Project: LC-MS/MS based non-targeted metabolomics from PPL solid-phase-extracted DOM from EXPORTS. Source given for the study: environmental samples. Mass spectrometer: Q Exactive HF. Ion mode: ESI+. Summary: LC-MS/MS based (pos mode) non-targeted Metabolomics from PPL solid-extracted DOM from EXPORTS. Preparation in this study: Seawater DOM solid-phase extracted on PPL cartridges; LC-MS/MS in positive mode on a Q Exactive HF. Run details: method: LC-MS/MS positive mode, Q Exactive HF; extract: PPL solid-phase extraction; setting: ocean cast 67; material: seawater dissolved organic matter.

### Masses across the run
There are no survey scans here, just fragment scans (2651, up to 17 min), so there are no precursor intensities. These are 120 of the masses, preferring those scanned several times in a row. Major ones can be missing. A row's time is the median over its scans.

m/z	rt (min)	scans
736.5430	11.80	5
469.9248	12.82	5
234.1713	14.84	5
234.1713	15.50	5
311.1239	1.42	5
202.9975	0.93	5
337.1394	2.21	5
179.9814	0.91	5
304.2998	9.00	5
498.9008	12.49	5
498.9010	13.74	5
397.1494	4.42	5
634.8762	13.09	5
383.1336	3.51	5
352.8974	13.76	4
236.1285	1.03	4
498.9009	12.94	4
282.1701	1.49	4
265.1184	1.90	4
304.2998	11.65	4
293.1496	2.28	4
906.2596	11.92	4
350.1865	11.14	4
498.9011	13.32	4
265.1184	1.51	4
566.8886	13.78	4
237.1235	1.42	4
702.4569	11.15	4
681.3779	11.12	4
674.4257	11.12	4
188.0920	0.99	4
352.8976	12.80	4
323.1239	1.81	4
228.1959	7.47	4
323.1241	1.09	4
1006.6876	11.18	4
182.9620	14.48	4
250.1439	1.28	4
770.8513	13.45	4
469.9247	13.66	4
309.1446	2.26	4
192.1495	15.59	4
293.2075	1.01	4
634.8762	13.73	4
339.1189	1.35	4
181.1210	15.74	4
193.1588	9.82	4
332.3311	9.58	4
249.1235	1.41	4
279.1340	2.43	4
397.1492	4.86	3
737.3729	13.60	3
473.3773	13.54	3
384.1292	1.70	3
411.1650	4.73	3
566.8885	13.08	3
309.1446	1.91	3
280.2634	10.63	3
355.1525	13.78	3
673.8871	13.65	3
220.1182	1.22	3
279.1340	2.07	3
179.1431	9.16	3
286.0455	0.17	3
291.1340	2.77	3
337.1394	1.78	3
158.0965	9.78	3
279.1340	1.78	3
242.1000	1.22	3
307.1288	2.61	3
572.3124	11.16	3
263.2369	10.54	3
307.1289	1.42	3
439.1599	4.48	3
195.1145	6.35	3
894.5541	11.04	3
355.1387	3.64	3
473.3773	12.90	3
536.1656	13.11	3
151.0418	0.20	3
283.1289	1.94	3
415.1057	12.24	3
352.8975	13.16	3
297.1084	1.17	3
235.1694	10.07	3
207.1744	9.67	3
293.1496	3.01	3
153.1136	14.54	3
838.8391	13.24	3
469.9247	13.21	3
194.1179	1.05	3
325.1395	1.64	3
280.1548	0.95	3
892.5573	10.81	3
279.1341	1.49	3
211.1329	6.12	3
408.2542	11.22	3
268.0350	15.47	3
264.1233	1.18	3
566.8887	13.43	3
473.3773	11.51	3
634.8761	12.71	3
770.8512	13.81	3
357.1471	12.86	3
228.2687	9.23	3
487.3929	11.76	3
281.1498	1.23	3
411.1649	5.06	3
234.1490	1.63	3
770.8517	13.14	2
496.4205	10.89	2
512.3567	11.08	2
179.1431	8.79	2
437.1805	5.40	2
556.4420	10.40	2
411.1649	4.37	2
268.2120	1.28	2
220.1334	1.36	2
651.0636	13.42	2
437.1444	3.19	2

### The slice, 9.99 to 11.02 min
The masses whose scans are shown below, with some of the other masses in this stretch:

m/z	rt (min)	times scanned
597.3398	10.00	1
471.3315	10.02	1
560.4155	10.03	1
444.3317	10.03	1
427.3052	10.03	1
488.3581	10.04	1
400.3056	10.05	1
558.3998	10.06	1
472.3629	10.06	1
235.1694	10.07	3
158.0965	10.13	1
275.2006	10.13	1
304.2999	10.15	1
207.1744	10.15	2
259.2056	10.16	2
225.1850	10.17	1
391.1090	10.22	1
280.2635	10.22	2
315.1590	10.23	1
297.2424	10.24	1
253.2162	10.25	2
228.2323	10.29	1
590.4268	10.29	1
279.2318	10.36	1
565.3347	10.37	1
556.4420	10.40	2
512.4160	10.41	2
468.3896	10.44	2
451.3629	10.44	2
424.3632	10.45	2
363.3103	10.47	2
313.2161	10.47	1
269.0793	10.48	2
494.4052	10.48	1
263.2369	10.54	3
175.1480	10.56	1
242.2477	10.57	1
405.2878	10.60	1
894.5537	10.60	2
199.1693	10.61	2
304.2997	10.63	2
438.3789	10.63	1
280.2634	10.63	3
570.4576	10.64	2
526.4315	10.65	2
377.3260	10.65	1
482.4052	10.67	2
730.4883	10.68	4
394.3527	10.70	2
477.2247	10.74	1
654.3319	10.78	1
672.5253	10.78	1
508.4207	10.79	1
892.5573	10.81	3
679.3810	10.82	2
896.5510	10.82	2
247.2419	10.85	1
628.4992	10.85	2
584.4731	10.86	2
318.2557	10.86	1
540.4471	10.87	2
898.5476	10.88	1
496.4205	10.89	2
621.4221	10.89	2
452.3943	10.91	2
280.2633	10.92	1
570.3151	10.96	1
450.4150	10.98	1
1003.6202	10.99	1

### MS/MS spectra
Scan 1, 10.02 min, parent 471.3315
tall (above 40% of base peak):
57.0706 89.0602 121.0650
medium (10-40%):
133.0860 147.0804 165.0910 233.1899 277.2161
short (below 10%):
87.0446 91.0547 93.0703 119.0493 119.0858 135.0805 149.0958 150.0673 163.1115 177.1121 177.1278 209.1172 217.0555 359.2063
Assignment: [M+H]+ of C26H46O7, probably CC(C)(C)CC(C)(C)c1ccc(OCCOCCOCCOCCOCCOCCO)cc1. Class: Benzene and substituted derivatives.
Structure candidates for C26H46O7 [M+H]+, most likely first: CC(C)(C)CC(C)(C)c1ccc(OCCOCCOCCOCCOCCOCCO)cc1, p=0.77; something else, p=0.23
Fragment ions: m/z 57.0706 C4H9+ from *C(C)(C)C; m/z 87.0446 C4H7O2+; m/z 93.0703 C7H9+; m/z 121.0650 C8H9O+; m/z 147.0804 C10H11O+; m/z 165.0910 C10H13O2+; m/z 209.1172 C12H17O3+; m/z 233.1899 C16H25O+ from *CCOc1ccc(C(C)(C)CC(C)(C)C)cc1; m/z 277.2161 C18H29O2+ from *CCOCCOc1ccc(C(C)(C)CC(C)(C)C)cc1

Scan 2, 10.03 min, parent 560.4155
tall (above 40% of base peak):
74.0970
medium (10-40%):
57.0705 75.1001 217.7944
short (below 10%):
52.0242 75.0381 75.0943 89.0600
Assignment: Ion formula C30H58NO8+; adduct and structure open. Class: Benzene and substituted derivatives. This scan alone may not settle the call.
Fragment ions: m/z 57.0705 C4H9+

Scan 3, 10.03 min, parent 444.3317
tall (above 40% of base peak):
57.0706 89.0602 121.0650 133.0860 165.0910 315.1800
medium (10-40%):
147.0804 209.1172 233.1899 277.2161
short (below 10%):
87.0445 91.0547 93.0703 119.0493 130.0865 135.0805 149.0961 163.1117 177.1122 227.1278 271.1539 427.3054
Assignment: [M+NH4]+ of C24H42O6, probably CC(C)(C)CC(C)(C)c1ccc(OCCOCCOCCOCCOCCO)cc1.
Structure candidates for C24H42O6 [M+NH4]+, most likely first: CC(C)(C)CC(C)(C)c1ccc(OCCOCCOCCOCCOCCO)cc1, p=0.77; something else, p=0.23
Fragment ions: m/z 57.0706 C4H9+ from *C(C)(C)C; m/z 93.0703 C7H9+; m/z 121.0650 C8H9O+; m/z 147.0804 C10H11O+; m/z 165.0910 C10H13O2+; m/z 209.1172 C12H17O3+; m/z 227.1278 C12H19O4+; m/z 233.1899 C16H25O+ from *CCOc1ccc(C(C)(C)CC(C)(C)C)cc1

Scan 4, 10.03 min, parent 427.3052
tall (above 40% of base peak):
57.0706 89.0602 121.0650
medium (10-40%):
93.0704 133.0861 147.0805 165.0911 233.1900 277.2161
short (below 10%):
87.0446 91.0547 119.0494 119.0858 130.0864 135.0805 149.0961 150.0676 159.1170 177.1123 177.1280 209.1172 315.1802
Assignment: Comes out with scan 3, and together they fit one molecule, C24H42O6, as [M+NH4]+ there and [M+H]+ here. Tentatively CC(C)(C)CC(C)(C)c1ccc(OCCOCCOCCOCCOCCO)cc1 (C24H42O6, [M+H]+). Class: Benzene and substituted derivatives.
Structure candidates for C24H42O6 [M+H]+, most likely first: CC(C)(C)CC(C)(C)c1ccc(OCCOCCOCCOCCOCCO)cc1, p=0.69; something else, p=0.31
Fragment ions: m/z 57.0706 C4H9+; m/z 93.0704 C7H9+; m/z 121.0650 C8H9O+; m/z 147.0805 C10H11O+; m/z 165.0911 C10H13O2+; m/z 209.1172 C12H17O3+; m/z 233.1900 C16H25O+; m/z 277.2161 C18H29O2+; m/z 315.1802 C16H27O6+

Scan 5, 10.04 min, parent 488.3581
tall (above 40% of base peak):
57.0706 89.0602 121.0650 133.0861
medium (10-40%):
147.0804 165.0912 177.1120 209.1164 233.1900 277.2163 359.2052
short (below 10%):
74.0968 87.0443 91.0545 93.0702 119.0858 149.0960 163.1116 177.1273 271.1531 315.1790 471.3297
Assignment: Elutes with scan 1, and together they fit one molecule, C26H46O7, as [M+H]+ there and [M+NH4]+ here. [M+NH4]+ of C26H46O7, probably CC(C)(C)CC(C)(C)c1ccc(OCCOCCOCCOCCOCCOCCO)cc1. Class: Benzene and substituted derivatives.
Structure candidates for C26H46O7 [M+NH4]+, most likely first: CC(C)(C)CC(C)(C)c1ccc(OCCOCCOCCOCCOCCOCCO)cc1, p=0.78; something else, p=0.22
Fragment ions: m/z 57.0706 C4H9+ from *C(C)(C)C; m/z 87.0443 C4H7O2+; m/z 93.0702 C7H9+; m/z 121.0650 C8H9O+; m/z 147.0804 C10H11O+; m/z 149.0960 C10H13O+; m/z 165.0912 C10H13O2+; m/z 233.1900 C16H25O+ from *CCOc1ccc(C(C)(C)CC(C)(C)C)cc1

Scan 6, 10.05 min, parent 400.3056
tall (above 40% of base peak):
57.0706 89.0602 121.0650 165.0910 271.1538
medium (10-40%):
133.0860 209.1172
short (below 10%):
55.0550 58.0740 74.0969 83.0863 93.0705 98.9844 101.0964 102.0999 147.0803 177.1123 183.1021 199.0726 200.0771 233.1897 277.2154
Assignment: [M+NH4]+ of C22H38O5, probably Triton X-45(n=4), CC(C)(C)CC(C)(C)c1ccc(OCCOCCOCCOCCO)cc1. Class: Benzene and substituted derivatives.
Structure candidates for C22H38O5 [M+NH4]+, most likely first: Triton X-45(n=4), CC(C)(C)CC(C)(C)c1ccc(OCCOCCOCCOCCO)cc1, p=0.78; something else, p=0.22
Fragment ions: m/z 55.0550 C4H7+; m/z 57.0706 C4H9+ from *C(C)(C)C; m/z 83.0863 C6H11+; m/z 93.0705 C7H9+; m/z 101.0964 C6H13O+; m/z 121.0650 C8H9O+; m/z 147.0803 C10H11O+; m/z 165.0910 C10H13O2+; m/z 209.1172 C12H17O3+; m/z 271.1538 C14H23O5+ from *c1ccc(OCCOCCOCCOCCO)cc1

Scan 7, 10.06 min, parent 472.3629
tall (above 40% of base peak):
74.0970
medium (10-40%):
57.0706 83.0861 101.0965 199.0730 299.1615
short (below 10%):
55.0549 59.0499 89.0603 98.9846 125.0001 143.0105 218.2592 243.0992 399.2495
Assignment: By mass alone: 101.0965 C6H13O+, 83.0861 C6H11+, 74.0970 C4H12N+.

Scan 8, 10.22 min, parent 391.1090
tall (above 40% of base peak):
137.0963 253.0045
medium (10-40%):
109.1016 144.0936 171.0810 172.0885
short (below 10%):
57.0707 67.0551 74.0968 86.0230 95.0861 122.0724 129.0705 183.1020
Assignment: By mass alone: 137.0963 C9H13O+, 129.0705 C10H9+, 109.1016 C8H13+, 95.0861 C7H11+, 74.0968 C4H12N+. Candidate ion formulas, none certain: C22H16FN2O4+ 0.09.

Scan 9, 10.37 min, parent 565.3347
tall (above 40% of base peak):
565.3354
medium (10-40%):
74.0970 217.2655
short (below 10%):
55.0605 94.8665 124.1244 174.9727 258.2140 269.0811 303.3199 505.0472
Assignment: Ion formula C29H50NaO9+; adduct and structure open. This ion alone may not settle the call.

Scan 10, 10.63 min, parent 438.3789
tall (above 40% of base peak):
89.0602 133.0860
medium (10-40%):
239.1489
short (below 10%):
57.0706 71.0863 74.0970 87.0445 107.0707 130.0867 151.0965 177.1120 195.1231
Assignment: Ion C23H52NO6+, likely [M+NH4]+ of C23H48O6; structure open. Class: Organooxygen compounds.
Structure candidates for C23H48O6 [M+NH4]+, most likely first: 2-[2-[2-[2-(2-tridecoxyethoxy)ethoxy]ethoxy]ethoxy]ethanol, CCCCCCCCCCCCCOCCOCCOCCOCCOCCO, p=0.20; CCCCCCCCCCCC(C)OCCOCCOCCOCCOCCO (in silico), p=0.11; something else, p=0.69
Fragment ions: m/z 151.0965 C6H15O4+; m/z 239.1489 C10H23O6+

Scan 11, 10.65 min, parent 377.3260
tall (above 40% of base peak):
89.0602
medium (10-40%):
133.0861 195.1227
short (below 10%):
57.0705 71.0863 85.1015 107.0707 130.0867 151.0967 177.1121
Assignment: [M+H]+ of C21H44O5; a weak lead is 2-[2-[2-(2-tridecoxyethoxy)ethoxy]ethoxy]ethanol, CCCCCCCCCCCCCOCCOCCOCCOCCO or something close to it. Class: Organooxygen compounds.
Fragment ions: m/z 107.0707 C4H11O3+; m/z 151.0967 C6H15O4+; m/z 195.1227 C8H19O5+

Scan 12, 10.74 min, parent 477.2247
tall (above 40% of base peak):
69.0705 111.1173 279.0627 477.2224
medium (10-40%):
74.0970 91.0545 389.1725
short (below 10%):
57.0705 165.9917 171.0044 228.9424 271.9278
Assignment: By mass alone: 111.1173 C8H15+, 91.0545 C7H7+, 74.0970 C4H12N+, 69.0705 C5H9+, 57.0705 C4H9+. Commonly read as 91.0545 (benzyl or tropylium), though other structures fit.

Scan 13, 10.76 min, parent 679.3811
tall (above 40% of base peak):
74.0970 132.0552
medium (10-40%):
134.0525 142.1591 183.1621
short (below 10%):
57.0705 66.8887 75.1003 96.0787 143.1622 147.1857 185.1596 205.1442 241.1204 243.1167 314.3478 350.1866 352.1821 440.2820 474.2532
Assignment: By mass alone: 142.1591 C9H20N+, 74.0970 C4H12N+.

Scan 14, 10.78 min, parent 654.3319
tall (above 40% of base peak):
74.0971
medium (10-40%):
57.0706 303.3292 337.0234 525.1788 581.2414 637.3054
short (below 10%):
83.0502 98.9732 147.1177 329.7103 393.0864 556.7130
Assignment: Ion formula probably C33H54NO8P2+. This scan alone may not settle the call.
Fragment ions: m/z 57.0706 C4H9+; m/z 83.0502 C5H7O+; m/z 147.1177 C11H15+; m/z 393.0864 C15H23O8P2+; m/z 637.3054 C33H51O8P2+ loss of NH3

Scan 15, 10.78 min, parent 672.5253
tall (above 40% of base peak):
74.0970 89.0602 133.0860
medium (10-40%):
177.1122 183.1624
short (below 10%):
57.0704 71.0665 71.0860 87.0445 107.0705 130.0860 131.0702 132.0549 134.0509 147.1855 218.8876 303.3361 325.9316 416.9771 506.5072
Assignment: Ion formula probably C34H74NO11+. Class: Organooxygen compounds.
Fragment ions: m/z 57.0704 C4H9+; m/z 87.0445 C4H7O2+; m/z 89.0602 C4H9O2+; m/z 133.0860 C6H13O3+; m/z 177.1122 C8H17O4+

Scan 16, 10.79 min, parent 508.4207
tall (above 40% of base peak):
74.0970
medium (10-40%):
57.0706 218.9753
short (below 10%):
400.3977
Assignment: Ion formula probably C30H55N2O4+. The selected precursor is its M+1 isotope peak.

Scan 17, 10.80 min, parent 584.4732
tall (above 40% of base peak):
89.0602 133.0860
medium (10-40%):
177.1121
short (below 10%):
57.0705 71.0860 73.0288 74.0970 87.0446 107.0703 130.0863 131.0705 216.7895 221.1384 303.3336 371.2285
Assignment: [M+NH4]+ of C30H62O9; a weak lead is CCCCCCCCCCCCCCOCCOCCOCCOCCOCCOCCOCCOCCO or something close to it. Class: Organooxygen compounds.
Fragment ions: m/z 87.0446 C4H7O2+; m/z 89.0602 C4H9O2+; m/z 133.0860 C6H13O3+; m/z 177.1121 C8H17O4+

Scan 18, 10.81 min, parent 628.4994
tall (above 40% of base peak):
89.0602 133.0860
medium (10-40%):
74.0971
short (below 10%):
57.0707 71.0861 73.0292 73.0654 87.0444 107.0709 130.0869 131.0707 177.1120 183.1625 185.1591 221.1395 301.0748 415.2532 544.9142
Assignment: Ion formula probably C32H70NO10+. Class: Organooxygen compounds.
Fragment ions: m/z 87.0444 C4H7O2+; m/z 89.0602 C4H9O2+; m/z 133.0860 C6H13O3+; m/z 177.1120 C8H17O4+

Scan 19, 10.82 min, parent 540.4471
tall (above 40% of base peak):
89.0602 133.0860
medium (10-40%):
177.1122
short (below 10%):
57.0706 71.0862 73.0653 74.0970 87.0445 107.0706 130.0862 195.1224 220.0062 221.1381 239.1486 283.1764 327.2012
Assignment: [M+NH4]+ of C28H58O8; a weak lead is CCCCCCCCCCCCCCOCCOCCOCCOCCOCCOCCOCCO or something close to it. Class: Organooxygen compounds.

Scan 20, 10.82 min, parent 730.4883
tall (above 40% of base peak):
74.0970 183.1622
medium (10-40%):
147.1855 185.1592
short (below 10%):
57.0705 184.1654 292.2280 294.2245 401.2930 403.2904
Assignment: Candidate ion formulas, none certain: C42H68NO9+ 0.56. Top candidate: [M+H]+ of C42H67NO9. Under C42H68NO9+: peaks explained: 292.2280 C18H30NO2+, 74.0970 C4H12N+.

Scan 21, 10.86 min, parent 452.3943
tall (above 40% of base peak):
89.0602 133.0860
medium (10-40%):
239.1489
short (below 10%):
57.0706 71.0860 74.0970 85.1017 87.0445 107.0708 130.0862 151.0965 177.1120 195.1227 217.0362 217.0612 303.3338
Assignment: [M+NH4]+ of C24H50O6; probably CCCCCCCCCCCCCCOCCOCCOCCOCCOCCO or a near isomer. Class: Organooxygen compounds.
Fragment ions: m/z 57.0706 C4H9+; m/z 71.0860 C5H11+; m/z 239.1489 C10H23O6+

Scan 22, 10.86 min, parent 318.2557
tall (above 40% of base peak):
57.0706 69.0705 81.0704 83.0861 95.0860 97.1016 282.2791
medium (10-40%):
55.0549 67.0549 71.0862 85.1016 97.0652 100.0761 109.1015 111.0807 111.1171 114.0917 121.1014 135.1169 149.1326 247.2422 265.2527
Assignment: Neutral losses: HCl to 282.2791. By mass alone: 149.1326 C11H17+, 135.1169 C10H15+, 121.1014 C9H13+, 114.0917 C6H12NO+, 111.1171 C8H15+, 111.0807 C7H11O+, 109.1015 C8H13+, 100.0761 C5H10NO+, 97.1016 C7H13+, 97.0652 C6H9O+, 95.0860 C7H11+, 85.1016 C6H13+, 83.0861 C6H11+, 81.0704 C6H9+, 71.0862 C5H11+, 69.0705 C5H9+, 67.0549 C5H7+.

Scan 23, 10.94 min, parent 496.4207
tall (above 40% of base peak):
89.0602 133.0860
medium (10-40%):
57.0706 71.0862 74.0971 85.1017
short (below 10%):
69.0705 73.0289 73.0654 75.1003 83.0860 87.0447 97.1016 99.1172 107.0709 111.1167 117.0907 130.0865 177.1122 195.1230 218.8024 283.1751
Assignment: [M+NH4]+ of C26H54O7; a weak lead is 3,6,9,12,15,18-Hexaoxadotriacontan-1-ol, CCCCCCCCCCCCCCOCCOCCOCCOCCOCCOCCO or something close to it. Class: Organooxygen compounds.
Fragment ions: m/z 57.0706 C4H9+; m/z 71.0862 C5H11+; m/z 73.0654 C4H9O+; m/z 85.1017 C6H13+; m/z 283.1751 C12H27O7+

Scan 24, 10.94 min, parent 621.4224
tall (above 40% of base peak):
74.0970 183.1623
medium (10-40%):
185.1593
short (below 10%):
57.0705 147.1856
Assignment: By mass alone: 74.0970 C4H12N+. Candidate ion formulas, none certain: C33H57N4O7+ 0.08.

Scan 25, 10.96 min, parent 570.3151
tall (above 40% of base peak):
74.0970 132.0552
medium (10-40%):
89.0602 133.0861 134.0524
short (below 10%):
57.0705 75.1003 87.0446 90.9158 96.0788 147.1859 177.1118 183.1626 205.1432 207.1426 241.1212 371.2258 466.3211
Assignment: By mass alone: 133.0861 C6H13O3+, 89.0602 C4H9O2+, 74.0970 C4H12N+. Commonly read as 89.0602 (polyethylene glycol unit), though other structures fit.

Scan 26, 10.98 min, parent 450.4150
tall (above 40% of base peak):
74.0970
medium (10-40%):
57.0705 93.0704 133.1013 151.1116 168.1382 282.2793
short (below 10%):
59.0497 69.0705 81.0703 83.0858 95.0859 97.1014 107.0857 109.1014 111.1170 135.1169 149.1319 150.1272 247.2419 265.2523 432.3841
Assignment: By mass alone: 133.1013 C10H13+, 111.1170 C8H15+, 109.1014 C8H13+, 107.0857 C8H11+, 97.1014 C7H13+, 95.0859 C7H11+, 93.0704 C7H9+, 83.0858 C6H11+, 74.0970 C4H12N+, 69.0705 C5H9+, 57.0705 C4H9+.

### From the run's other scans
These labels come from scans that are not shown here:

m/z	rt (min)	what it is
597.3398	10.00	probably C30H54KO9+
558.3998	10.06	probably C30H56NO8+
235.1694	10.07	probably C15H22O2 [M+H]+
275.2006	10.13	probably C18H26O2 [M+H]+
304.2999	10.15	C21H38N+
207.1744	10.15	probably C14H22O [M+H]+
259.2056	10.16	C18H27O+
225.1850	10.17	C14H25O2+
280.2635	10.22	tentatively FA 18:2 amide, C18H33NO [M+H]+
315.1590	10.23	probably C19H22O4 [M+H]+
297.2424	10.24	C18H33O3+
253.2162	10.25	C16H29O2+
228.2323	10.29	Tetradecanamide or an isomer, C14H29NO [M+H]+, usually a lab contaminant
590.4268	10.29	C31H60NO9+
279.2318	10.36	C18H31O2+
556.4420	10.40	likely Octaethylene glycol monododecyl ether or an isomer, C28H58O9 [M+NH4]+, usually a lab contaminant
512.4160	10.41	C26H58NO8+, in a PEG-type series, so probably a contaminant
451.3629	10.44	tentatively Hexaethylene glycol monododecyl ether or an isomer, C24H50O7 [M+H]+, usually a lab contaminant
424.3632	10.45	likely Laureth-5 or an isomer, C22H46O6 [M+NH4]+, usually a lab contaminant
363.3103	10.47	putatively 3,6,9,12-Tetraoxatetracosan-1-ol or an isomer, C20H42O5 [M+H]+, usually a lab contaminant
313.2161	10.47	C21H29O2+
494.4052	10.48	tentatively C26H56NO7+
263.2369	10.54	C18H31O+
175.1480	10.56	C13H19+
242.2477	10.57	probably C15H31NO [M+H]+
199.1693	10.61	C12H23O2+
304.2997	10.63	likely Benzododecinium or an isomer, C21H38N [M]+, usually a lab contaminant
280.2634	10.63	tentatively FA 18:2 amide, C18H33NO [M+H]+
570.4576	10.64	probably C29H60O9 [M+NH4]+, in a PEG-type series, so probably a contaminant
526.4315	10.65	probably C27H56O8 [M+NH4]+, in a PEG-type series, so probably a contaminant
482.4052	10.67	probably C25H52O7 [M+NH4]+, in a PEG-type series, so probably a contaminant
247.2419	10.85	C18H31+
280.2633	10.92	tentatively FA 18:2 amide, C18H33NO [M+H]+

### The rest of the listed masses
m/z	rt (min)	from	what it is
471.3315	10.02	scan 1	likely CC(C)(C)CC(C)(C)c1ccc(OCCOCCOCCOCCOCCOCCO)cc1, C26H46O7 [M+H]+, usually a lab contaminant
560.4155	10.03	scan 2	probably C30H58NO8+
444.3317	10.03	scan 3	likely CC(C)(C)CC(C)(C)c1ccc(OCCOCCOCCOCCOCCO)cc1, C24H42O6 [M+NH4]+, usually a lab contaminant
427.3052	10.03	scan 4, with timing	probably [M+H]+ of the molecule that gives 444.3317 (likely CC(C)(C)CC(C)(C)c1ccc(OCCOCCOCCOCCOCCO)cc1), usually a lab contaminant
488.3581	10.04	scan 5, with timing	probably [M+NH4]+ of the molecule that gives 471.3315 (C26H46O7), usually a lab contaminant
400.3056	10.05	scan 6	likely Triton X-45(n=4), C22H38O5 [M+NH4]+, usually a lab contaminant
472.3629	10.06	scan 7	unknown
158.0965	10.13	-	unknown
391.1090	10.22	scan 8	unknown
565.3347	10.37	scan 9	probably C29H50NaO9+
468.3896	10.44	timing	probably [M+NH4]+ of the molecule that gives 451.3629 (tentatively Hexaethylene glycol monododecyl ether or an isomer), usually a lab contaminant
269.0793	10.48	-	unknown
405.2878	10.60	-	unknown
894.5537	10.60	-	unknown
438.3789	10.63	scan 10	probably C23H48O6 [M+NH4]+, in a PEG-type series, so probably a contaminant
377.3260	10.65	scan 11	tentatively 2-[2-[2-(2-tridecoxyethoxy)ethoxy]ethoxy]ethanol or an isomer, C21H44O5 [M+H]+, usually a lab contaminant
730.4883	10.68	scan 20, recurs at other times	unknown (perhaps background, or a peak's tail)
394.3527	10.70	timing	probably [M+NH4]+ of the molecule that gives 377.3260 (C21H44O5), usually a lab contaminant
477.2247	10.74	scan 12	unknown
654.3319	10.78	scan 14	tentatively C33H54NO8P2+
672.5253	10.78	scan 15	tentatively C34H74NO11+, in a PEG-type series, so probably a contaminant
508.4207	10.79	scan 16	perhaps an isotope peak of C30H55N2O4+
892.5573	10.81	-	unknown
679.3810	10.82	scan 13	unknown
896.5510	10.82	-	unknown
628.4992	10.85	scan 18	tentatively C32H70NO10+, in a PEG-type series, so probably a contaminant
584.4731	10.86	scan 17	tentatively CCCCCCCCCCCCCCOCCOCCOCCOCCOCCOCCOCCOCCO or an isomer, C30H62O9 [M+NH4]+, usually a lab contaminant
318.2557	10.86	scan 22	unknown
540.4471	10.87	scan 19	tentatively CCCCCCCCCCCCCCOCCOCCOCCOCCOCCOCCOCCO or an isomer, C28H58O8 [M+NH4]+, usually a lab contaminant
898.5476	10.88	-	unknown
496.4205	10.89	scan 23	tentatively 3,6,9,12,15,18-Hexaoxadotriacontan-1-ol or an isomer, C26H54O7 [M+NH4]+, usually a lab contaminant
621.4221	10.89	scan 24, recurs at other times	unknown (perhaps background, or a peak's tail)
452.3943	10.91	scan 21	likely CCCCCCCCCCCCCCOCCOCCOCCOCCOCCO or an isomer, C24H50O6 [M+NH4]+, usually a lab contaminant
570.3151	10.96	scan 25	unknown
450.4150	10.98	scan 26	unknown
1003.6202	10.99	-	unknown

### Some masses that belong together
- At 10.02 min, 2 masses probably come from one molecule, likely CC(C)(C)CC(C)(C)c1ccc(OCCOCCOCCOCCOCCOCCO)cc1 (C26H46O7), usually a lab contaminant: 471.3315 [M+H]+ and 488.3581 [M+NH4]+.
- At 10.03 min, 2 masses probably come from one molecule, likely CC(C)(C)CC(C)(C)c1ccc(OCCOCCOCCOCCOCCO)cc1 (C24H42O6), usually a lab contaminant: 444.3317 [M+NH4]+ and 427.3052 [M+H]+.
- At 10.44 min, 2 masses probably come from one molecule, tentatively Hexaethylene glycol monododecyl ether or an isomer (C24H50O7), usually a lab contaminant: 451.3629 [M+H]+ and 468.3896 [M+NH4]+.
- At 10.65 min, 2 masses probably come from one molecule, tentatively 2-[2-[2-(2-tridecoxyethoxy)ethoxy]ethoxy]ethanol or an isomer (C21H44O5), usually a lab contaminant: 377.3260 [M+H]+ and 394.3527 [M+NH4]+.